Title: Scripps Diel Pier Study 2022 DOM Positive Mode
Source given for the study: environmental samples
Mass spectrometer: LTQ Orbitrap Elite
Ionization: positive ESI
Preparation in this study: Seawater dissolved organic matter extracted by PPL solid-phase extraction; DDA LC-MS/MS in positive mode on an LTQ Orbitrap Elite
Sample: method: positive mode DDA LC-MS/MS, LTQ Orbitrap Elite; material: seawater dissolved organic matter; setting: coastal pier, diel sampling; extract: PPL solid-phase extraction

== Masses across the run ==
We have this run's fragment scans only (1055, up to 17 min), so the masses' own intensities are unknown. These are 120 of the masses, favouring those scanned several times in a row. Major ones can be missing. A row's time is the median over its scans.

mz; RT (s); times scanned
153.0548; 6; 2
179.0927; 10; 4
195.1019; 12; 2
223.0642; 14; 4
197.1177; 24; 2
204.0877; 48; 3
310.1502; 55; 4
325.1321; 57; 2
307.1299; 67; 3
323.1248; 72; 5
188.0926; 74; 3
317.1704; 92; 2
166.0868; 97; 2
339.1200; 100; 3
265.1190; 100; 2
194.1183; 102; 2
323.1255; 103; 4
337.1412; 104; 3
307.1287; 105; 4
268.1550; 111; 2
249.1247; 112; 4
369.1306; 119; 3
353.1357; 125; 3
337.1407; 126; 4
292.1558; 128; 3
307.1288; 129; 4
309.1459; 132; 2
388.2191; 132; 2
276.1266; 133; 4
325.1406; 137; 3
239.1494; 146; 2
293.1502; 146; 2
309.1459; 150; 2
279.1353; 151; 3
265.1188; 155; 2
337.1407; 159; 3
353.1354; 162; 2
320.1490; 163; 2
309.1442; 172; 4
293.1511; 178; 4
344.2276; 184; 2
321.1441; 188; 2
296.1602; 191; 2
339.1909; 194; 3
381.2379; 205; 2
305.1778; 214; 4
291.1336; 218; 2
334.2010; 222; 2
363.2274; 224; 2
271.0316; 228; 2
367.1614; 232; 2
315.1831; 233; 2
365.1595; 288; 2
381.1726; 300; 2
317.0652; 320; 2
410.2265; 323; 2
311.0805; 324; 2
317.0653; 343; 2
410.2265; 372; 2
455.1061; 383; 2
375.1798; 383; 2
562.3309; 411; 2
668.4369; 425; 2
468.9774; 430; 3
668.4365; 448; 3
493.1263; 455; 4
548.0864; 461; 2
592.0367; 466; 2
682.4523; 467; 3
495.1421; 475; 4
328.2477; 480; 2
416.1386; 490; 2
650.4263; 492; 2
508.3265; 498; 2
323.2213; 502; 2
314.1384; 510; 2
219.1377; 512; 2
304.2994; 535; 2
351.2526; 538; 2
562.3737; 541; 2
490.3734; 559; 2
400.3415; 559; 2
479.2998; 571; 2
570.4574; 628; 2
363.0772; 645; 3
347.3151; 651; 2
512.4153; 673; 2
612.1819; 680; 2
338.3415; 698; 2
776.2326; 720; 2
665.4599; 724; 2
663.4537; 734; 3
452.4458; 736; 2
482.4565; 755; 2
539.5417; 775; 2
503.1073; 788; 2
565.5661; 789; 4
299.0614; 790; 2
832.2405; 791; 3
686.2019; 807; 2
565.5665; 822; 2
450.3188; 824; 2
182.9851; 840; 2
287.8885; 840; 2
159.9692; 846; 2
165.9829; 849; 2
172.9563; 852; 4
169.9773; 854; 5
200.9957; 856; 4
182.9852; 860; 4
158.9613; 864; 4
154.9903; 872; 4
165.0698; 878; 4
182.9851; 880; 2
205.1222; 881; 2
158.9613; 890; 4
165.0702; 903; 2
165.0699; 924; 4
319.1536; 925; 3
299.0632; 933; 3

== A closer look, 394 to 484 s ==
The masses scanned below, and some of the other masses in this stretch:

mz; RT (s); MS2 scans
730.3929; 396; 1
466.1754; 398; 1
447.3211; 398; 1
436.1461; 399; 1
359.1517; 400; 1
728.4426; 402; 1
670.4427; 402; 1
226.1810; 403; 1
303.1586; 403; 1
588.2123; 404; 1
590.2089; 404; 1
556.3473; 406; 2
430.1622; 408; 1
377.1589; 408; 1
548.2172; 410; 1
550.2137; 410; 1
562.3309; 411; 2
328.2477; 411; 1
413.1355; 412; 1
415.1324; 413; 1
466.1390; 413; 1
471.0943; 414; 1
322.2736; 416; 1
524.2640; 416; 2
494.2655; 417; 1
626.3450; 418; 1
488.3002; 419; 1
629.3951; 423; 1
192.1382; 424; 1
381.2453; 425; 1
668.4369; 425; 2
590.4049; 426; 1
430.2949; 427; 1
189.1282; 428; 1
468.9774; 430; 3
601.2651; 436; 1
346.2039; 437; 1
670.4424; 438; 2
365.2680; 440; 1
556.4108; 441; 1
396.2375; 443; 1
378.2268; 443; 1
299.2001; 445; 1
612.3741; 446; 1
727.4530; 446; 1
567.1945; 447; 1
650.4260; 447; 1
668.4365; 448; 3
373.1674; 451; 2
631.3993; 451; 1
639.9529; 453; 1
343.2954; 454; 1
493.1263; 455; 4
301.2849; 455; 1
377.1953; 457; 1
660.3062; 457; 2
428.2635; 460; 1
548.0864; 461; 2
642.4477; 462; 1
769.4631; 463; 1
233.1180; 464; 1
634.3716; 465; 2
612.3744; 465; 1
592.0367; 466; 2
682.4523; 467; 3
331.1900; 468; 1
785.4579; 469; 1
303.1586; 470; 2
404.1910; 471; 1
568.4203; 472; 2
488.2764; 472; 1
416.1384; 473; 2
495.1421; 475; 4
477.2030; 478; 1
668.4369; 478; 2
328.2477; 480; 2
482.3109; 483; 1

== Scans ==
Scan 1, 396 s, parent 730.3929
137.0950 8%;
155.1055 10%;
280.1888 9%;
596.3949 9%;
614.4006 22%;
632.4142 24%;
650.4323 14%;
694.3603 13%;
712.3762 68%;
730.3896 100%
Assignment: Mass differences fit H3PO4 to 632.4142. No confident formula. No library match.

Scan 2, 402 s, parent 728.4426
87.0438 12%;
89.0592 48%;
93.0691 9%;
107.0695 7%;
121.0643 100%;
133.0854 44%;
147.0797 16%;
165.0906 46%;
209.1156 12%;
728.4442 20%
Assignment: Tentatively OCCOCCOCCOCCOCCOCCOCCOCCOCCOCCOCCOCCOCCOCCOc1ccccc1 (C34H62O15, [M+NH4]+).
Fragment ions: 728.4442 C34H66NO15+ precursor; 209.1156 C12H17O3+; 165.0906 C10H13O2+; 147.0797 C10H11O+; 133.0854 C6H13O3+; 121.0643 C8H9O+; 107.0695 C4H11O3+; 93.0691 C7H9+; 89.0592 C4H9O2+; 87.0438 C4H7O2+
Possible structures for C34H62O15 [M+NH4]+ (probability): OCCOCCOCCOCCOCCOCCOCCOCCOCCOCCOCCOCCOCCOCCOc1ccccc1, p=62%; other, p=38%

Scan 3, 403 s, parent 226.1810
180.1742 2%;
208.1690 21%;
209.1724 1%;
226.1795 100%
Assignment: C13H24NO2+; most likely C13H23NO2 as [M+H]+. No structure assigned.
Fragment ions: 226.1795 C13H24NO2+ precursor; 208.1690 C13H22NO+; 180.1742 C12H22N+

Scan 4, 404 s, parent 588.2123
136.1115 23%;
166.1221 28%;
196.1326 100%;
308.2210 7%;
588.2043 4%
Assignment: Tentative formulas, best first: C22H38NO17+ 0.77. If C22H38NO17+: peaks explained: 308.2210 C18H30NO3+, 196.1326 C11H18NO2+, 166.1221 C10H16NO+, 136.1115 C9H14N+. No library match.

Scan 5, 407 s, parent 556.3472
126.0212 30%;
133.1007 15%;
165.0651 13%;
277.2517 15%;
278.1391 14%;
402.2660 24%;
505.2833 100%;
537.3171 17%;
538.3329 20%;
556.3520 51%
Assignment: The ion is C29H50NO9+. This scan alone may not settle the call.

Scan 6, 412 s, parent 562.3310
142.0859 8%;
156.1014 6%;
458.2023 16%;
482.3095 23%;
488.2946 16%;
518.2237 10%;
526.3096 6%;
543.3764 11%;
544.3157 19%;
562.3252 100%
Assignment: Fragments with one fitting formula: 156.1014 C8H14NO2+, 142.0859 C7H12NO2+. No confident formula. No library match.

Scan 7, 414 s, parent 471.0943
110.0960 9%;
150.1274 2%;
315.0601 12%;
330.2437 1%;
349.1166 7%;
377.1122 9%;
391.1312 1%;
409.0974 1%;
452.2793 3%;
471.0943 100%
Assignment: Fragments with one fitting formula: 150.1274 C10H16N+, 110.0960 C7H12N+. No confident formula. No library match.

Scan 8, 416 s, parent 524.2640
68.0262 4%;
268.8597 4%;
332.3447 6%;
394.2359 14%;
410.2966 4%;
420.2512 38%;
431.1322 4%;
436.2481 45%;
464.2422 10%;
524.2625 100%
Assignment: Best ion formula, uncertain: C30H38NO7+.
Fragment ions: 524.2625 C30H38NO7+ precursor; 464.2422 C28H34NO5+; 420.2512 C27H34NO3+; 394.2359 C25H32NO3+

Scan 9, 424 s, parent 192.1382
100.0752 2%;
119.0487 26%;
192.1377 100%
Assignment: The ion is C12H18NO+. Likely class: Benzene and substituted derivatives.
Fragment ions: 192.1377 C12H18NO+ precursor; 119.0487 C8H7O+; 100.0752 C5H10NO+

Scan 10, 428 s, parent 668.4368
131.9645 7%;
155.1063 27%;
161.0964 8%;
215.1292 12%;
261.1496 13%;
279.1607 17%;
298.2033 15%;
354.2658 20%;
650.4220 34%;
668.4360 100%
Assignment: Best ion formula, uncertain: C36H62NO10+. This scan alone may not settle the call.
Fragment ions: 668.4360 C36H62NO10+ precursor; 650.4220 C36H60NO9+; 279.1607 C19H21NO+•; 261.1496 C19H19N+•; 215.1292 C14H17NO+•; 161.0964 C11H13O+; 155.1063 C9H15O2+

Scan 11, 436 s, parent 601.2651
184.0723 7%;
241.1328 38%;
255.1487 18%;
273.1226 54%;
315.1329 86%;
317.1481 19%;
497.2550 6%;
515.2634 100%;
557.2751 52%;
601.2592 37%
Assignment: C33H37N4O7+; most likely C33H36N4O7 as [M+H]+. No structure assigned.
Fragment ions: 601.2592 C33H37N4O7+ precursor; 557.2751 C32H37N4O5+; 515.2634 C30H35N4O4+; 317.1481 C17H21N2O4+; 315.1329 C17H19N2O4+; 273.1226 C15H17N2O3+; 255.1487 C16H19N2O+; 241.1328 C15H17N2O+

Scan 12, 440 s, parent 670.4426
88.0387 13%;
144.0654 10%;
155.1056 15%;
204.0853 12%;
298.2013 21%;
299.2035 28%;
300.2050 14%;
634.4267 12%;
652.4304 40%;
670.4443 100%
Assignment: Best ion formula, uncertain: C36H62NO10+. What was isolated is the M+2 isotope of that ion.

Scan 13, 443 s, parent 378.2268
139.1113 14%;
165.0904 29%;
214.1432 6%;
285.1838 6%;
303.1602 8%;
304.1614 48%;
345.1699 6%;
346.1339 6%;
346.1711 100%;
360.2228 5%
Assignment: The ion is C21H32NO5+. This scan alone may not settle the call. Much of the strong signal is not assigned to this ion.

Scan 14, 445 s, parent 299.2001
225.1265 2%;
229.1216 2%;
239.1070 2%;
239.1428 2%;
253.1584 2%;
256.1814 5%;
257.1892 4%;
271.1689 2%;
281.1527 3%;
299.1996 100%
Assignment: The ion is C20H27O2+.
Fragment ions: 299.1996 C20H27O2+ precursor; 271.1689 C18H23O2+; 257.1892 C18H25O+; 256.1814 C18H24O+•; 253.1584 C18H21O+; 239.1428 C17H19O+; 229.1216 C15H17O2+; 225.1265 C16H17O+
Possible structures for C20H26O2 [M+H]+ (probability): CC(=O)C1=CCC2C3CCC4=CC(=O)CCC4C3CCC12C, p=22%; C=C1CC2(CC)C(=O)CCC2C2CCC3=CC(=O)CCC3C12, p=5%; CC(=O)C1CCC2C3CCC4=CC(=O)CC4(C)C3=CCC12C, p=3%; other, p=70%

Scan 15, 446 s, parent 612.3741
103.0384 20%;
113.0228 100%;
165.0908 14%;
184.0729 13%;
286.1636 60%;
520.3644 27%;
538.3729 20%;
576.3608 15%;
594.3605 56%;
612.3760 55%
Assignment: Mass differences fit H2O to 594.3605, C2H2O3 to 538.3729. Fragments with one fitting formula: 165.0908 C10H13O2+, 113.0228 C5H5O3+, 103.0384 C4H7O3+. No confident formula. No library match.

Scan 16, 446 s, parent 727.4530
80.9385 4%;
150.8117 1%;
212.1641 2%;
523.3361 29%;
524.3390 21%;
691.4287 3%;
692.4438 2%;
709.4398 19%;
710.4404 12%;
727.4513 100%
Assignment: Mass differences fit H2O to 709.4398, 2 H2O to 691.4287. No confident formula. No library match.

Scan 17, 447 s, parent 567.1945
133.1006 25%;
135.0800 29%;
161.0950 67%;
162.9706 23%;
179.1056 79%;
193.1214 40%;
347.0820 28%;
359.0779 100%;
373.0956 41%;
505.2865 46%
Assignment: Fragments with one fitting formula: 161.0950 C11H13O+, 135.0800 C9H11O+, 133.1006 C10H13+. No confident formula. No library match.

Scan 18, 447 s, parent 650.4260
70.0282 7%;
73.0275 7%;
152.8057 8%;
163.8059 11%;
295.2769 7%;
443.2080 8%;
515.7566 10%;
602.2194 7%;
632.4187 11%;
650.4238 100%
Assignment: Best ion formula, uncertain: C36H60NO9+. This ion alone may not settle the call.

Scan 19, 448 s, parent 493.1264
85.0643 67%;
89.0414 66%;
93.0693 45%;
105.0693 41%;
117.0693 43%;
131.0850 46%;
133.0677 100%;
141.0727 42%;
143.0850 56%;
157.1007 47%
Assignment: Fragments with one fitting formula: 157.1007 C12H13+, 143.0850 C11H11+, 131.0850 C10H11+, 117.0693 C9H9+, 105.0693 C8H9+, 93.0693 C7H9+, 85.0643 C5H9O+. No confident formula. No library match.

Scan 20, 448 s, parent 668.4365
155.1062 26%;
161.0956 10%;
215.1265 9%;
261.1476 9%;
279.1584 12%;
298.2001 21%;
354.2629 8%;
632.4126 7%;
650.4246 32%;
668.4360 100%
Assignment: Best ion formula, uncertain: C36H62NO10+.
Fragment ions: 668.4360 C36H62NO10+ precursor; 650.4246 C36H60NO9+; 632.4126 C36H58NO8+; 354.2629 C20H36NO4+; 298.2001 C16H28NO4+; 279.1584 C16H23O4+; 261.1476 C16H21O3+; 215.1265 C11H19O4+; 161.0956 C11H13O+; 155.1062 C9H15O2+

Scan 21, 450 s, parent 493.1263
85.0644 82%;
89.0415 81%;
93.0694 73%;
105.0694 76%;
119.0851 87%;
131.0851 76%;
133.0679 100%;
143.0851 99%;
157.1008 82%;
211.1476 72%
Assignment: Fragments with one fitting formula: 157.1008 C12H13+, 143.0851 C11H11+, 131.0851 C10H11+, 119.0851 C9H11+, 105.0694 C8H9+, 93.0694 C7H9+, 85.0644 C5H9O+. No confident formula. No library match.

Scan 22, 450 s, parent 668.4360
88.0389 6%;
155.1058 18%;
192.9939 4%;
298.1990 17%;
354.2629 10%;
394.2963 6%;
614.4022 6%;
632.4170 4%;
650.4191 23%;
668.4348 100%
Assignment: Best ion formula, uncertain: C36H62NO10+. This scan alone may not settle the call.

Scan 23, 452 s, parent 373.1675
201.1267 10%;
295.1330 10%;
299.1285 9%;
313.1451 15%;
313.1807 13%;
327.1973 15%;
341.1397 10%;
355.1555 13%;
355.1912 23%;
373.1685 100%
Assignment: Mass differences fit H2O to 355.1555, CH4O to 341.1397, C2H4O2 to 313.1451. No confident formula. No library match.

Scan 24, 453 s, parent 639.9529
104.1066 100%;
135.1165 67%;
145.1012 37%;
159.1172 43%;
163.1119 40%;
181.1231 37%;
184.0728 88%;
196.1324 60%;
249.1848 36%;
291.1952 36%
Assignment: Fragments with one fitting formula: 135.1165 C10H15+, 104.1066 C5H14NO+. No confident formula. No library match.

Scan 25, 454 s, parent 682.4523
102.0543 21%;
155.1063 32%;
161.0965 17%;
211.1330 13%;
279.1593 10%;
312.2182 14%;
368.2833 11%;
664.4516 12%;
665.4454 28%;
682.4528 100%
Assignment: Best ion formula, uncertain: C37H64NO10+. This scan alone may not settle the call.

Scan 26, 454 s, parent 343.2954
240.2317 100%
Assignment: The ion is C19H39N2O3+. Likely class: Carboxylic acids and derivatives.
Fragment ions: 240.2317 C15H30NO+

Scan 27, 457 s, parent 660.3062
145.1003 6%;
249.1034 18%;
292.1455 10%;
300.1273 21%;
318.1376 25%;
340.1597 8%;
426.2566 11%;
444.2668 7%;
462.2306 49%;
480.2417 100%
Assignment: Mass differences fit C6H12O6 to 480.2417. Fragments with one fitting formula: 145.1003 C11H13+. No confident formula. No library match.

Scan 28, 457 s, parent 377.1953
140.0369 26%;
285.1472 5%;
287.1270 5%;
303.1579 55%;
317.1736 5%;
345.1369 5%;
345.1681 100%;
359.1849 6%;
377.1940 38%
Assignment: C21H29O6+; most likely C21H28O6 as [M+H]+. No structure assigned.
Fragment ions: 377.1940 C21H29O6+ precursor; 359.1849 C21H27O5+; 345.1681 C20H25O5+; 317.1736 C19H25O4+; 303.1579 C18H23O4+; 287.1270 C17H19O4+; 285.1472 C18H21O3+

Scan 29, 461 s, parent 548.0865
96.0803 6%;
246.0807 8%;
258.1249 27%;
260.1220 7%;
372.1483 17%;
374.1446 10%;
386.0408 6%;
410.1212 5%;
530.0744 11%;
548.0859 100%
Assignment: Mass differences fit H2O to 530.0744. Fragments with one fitting formula: 96.0803 C6H10N+. No confident formula. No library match.

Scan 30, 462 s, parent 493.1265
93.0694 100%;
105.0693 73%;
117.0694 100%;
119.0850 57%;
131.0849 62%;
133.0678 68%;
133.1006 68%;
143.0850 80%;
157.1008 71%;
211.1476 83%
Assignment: Fragments with one fitting formula: 157.1008 C12H13+, 143.0850 C11H11+, 133.1006 C10H13+, 131.0849 C10H11+, 119.0850 C9H11+, 117.0694 C9H9+, 105.0693 C8H9+, 93.0694 C7H9+. Tentative formulas, best first: C22H25N2O9S+ 0.10. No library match.

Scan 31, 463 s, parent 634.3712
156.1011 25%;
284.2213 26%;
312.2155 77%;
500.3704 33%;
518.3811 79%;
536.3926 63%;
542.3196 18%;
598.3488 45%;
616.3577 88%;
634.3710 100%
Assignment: Mass differences fit H2O to 616.3577, 2 H2O to 598.3488. Tentative formulas, best first: C36H53NNaO7+ 0.64. If right, neutral C36H53NO7, [M+Na]+. If C36H53NNaO7+: peaks explained: 616.3577 C36H51NNaO6+, 312.2155 C17H30NO4+, 284.2213 C16H30NO3+, 156.1011 C8H14NO2+. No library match.

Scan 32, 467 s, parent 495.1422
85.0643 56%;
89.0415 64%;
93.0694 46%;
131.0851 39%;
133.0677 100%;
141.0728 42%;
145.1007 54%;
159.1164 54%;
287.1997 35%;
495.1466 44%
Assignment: Fragments with one fitting formula: 159.1164 C12H15+, 145.1007 C11H13+, 131.0851 C10H11+, 93.0694 C7H9+, 85.0643 C5H9O+. Tentative formulas, best first: C22H27N2O9S+ 0.11. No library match.

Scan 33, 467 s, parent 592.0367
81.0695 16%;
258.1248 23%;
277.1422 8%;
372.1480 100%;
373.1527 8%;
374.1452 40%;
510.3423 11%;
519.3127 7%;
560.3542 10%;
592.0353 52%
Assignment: Fragments with one fitting formula: 81.0695 C6H9+. No confident formula. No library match.

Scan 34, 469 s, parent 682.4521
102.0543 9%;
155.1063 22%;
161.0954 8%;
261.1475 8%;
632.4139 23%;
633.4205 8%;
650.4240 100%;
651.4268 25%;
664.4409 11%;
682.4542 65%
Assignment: Mass differences fit CH4O to 650.4240. Tentative formulas, best first: C37H64NO10+ 0.89. If right, neutral C37H63NO10, [M+H]+. If C37H64NO10+: fragments: 664.4409 C37H62NO9+, 650.4240 C36H60NO9+, 632.4139 C36H58NO8+, 261.1475 C16H21O3+, 161.0954 C11H13O+, 155.1063 C9H15O2+, 102.0543 C4H8NO2+. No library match.

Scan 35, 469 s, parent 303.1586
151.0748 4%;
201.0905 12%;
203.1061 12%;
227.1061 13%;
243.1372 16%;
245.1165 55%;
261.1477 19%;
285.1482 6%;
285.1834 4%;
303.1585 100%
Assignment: The ion is C18H23O4+.
Fragment ions: 303.1585 C18H23O4+ precursor; 285.1482 C18H21O3+; 261.1477 C16H21O3+; 245.1165 C15H17O3+; 243.1372 C16H19O2+; 227.1061 C15H15O2+; 203.1061 C13H15O2+; 201.0905 C13H13O2+; 151.0748 C9H11O2+

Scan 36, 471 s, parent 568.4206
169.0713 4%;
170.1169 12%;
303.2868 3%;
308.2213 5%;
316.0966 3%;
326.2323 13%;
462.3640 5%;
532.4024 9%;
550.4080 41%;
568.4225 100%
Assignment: Mass differences fit H2O to 550.4080. Tentative formulas, best first: C32H58NO7+ 0.96. If right, neutral C32H57NO7, [M+H]+. If C32H58NO7+: fragments: 550.4080 C32H56NO6+, 326.2323 C18H32NO4+, 308.2213 C18H30NO3+, 170.1169 C9H16NO2+. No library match.

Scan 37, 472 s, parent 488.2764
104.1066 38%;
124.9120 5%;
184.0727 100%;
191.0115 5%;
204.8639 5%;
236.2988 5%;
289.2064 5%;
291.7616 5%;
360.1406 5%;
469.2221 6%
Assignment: [M+H]+ of LPC 16:4, C24H42NO7P (rule-based lipid annotation).
Fragment ions: 184.0727 C5H15NO4P+; 104.1066 C5H14NO+

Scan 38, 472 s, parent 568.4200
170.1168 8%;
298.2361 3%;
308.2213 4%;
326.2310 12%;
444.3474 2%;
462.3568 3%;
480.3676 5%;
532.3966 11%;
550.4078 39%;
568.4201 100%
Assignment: Best ion formula, uncertain: C32H58NO7+.
Fragment ions: 568.4201 C32H58NO7+ precursor; 550.4078 C32H56NO6+; 532.3966 C32H54NO5+; 480.3676 C28H50NO5+; 462.3568 C28H48NO4+; 326.2310 C18H32NO4+; 308.2213 C18H30NO3+; 298.2361 C17H32NO3+; 170.1168 C9H16NO2+

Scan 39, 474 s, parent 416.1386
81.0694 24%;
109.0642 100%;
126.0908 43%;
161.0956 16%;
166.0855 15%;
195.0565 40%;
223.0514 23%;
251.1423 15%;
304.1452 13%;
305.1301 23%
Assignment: Best ion formula, uncertain: C20H28Cl2NO4+.
Fragment ions: 305.1301 C18H22ClO2+; 304.1452 C18H23ClNO+; 251.1423 C18H19O+; 223.0514 C12H12ClO2+; 195.0565 C11H12ClO+; 166.0855 C9H12NO2+; 161.0956 C11H13O+; 126.0908 C7H12NO+; 109.0642 C7H9O+; 81.0694 C6H9+

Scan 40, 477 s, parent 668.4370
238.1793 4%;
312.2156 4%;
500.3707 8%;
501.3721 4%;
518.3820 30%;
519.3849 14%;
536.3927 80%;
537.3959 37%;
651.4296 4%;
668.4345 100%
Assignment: Best ion formula, uncertain: C36H62NO10+. This scan alone may not settle the call.
Fragment ions: 668.4345 C36H62NO10+ precursor; 536.3927 C31H54NO6+; 518.3820 C31H52NO5+; 500.3707 C31H50NO4+; 312.2156 C17H30NO4+; 238.1793 C14H24NO2+

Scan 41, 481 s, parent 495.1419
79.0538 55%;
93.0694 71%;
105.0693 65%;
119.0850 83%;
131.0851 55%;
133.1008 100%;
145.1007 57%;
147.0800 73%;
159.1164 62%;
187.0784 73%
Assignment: Fragments with one fitting formula: 159.1164 C12H15+, 145.1007 C11H13+, 133.1008 C10H13+, 131.0851 C10H11+, 119.0850 C9H11+, 105.0693 C8H9+, 93.0694 C7H9+, 79.0538 C6H7+. No confident formula. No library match.

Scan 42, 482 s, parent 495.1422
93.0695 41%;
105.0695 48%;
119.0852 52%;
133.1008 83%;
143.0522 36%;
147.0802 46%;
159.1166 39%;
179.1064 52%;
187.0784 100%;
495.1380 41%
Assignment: Fragments with one fitting formula: 159.1166 C12H15+, 133.1008 C10H13+, 119.0852 C9H11+, 105.0695 C8H9+, 93.0695 C7H9+. Tentative formulas, best first: C22H27N2O9S+ 0.09. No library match.

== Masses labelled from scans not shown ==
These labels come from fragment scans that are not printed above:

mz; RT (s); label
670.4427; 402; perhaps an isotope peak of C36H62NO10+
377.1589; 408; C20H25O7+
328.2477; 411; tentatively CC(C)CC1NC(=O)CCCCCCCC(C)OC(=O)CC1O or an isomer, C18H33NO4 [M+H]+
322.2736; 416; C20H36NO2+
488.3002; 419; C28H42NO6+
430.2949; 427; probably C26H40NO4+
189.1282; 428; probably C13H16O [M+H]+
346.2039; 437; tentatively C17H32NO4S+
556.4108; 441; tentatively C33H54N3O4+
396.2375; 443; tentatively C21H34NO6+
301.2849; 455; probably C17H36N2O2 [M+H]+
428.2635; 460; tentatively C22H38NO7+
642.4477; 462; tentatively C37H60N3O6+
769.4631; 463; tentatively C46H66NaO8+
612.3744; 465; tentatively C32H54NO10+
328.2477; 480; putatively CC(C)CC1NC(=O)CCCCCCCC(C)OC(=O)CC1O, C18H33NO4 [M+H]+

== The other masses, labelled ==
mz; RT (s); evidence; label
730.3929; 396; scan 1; unknown
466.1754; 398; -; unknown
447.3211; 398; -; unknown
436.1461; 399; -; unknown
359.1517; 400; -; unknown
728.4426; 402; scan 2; tentatively OCCOCCOCCOCCOCCOCCOCCOCCOCCOCCOCCOCCOCCOCCOc1ccccc1, C34H62O15 [M+NH4]+, usually a lab contaminant
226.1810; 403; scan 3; probably C13H23NO2 [M+H]+
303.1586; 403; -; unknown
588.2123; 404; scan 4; unknown
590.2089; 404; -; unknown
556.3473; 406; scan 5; probably C29H50NO9+
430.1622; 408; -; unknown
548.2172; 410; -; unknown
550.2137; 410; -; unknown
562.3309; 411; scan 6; unknown
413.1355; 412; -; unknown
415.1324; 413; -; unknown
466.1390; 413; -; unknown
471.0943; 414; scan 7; unknown
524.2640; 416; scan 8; tentatively C30H38NO7+
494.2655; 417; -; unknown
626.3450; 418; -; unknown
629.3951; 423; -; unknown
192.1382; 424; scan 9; C12H18NO+
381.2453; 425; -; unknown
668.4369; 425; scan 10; tentatively C36H62NO10+
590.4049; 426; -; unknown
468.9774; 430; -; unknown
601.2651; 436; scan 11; probably C33H36N4O7 [M+H]+
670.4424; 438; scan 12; perhaps an isotope peak of C36H62NO10+
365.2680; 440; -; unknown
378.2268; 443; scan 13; probably C21H32NO5+ (the spectrum may be mixed)
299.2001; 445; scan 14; C20H27O2+
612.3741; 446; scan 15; unknown
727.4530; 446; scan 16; unknown
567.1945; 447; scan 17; unknown
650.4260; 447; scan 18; tentatively C36H60NO9+
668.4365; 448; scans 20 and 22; tentatively C36H62NO10+
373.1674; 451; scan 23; unknown
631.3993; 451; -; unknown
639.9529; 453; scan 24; unknown
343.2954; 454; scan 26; C19H39N2O3+
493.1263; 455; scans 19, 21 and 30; unknown
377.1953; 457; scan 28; probably C21H28O6 [M+H]+
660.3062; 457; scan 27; unknown
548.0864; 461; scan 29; unknown
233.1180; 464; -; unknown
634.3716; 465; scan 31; unknown
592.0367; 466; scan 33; unknown
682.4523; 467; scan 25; tentatively C37H64NO10+
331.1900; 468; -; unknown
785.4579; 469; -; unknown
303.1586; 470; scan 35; C18H23O4+
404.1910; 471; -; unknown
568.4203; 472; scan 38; tentatively C32H58NO7+
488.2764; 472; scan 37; LPC 16:4, C24H42NO7P [M+H]+
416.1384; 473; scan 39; tentatively C20H28Cl2NO4+
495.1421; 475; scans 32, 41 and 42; unknown
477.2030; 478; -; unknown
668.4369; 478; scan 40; tentatively C36H62NO10+
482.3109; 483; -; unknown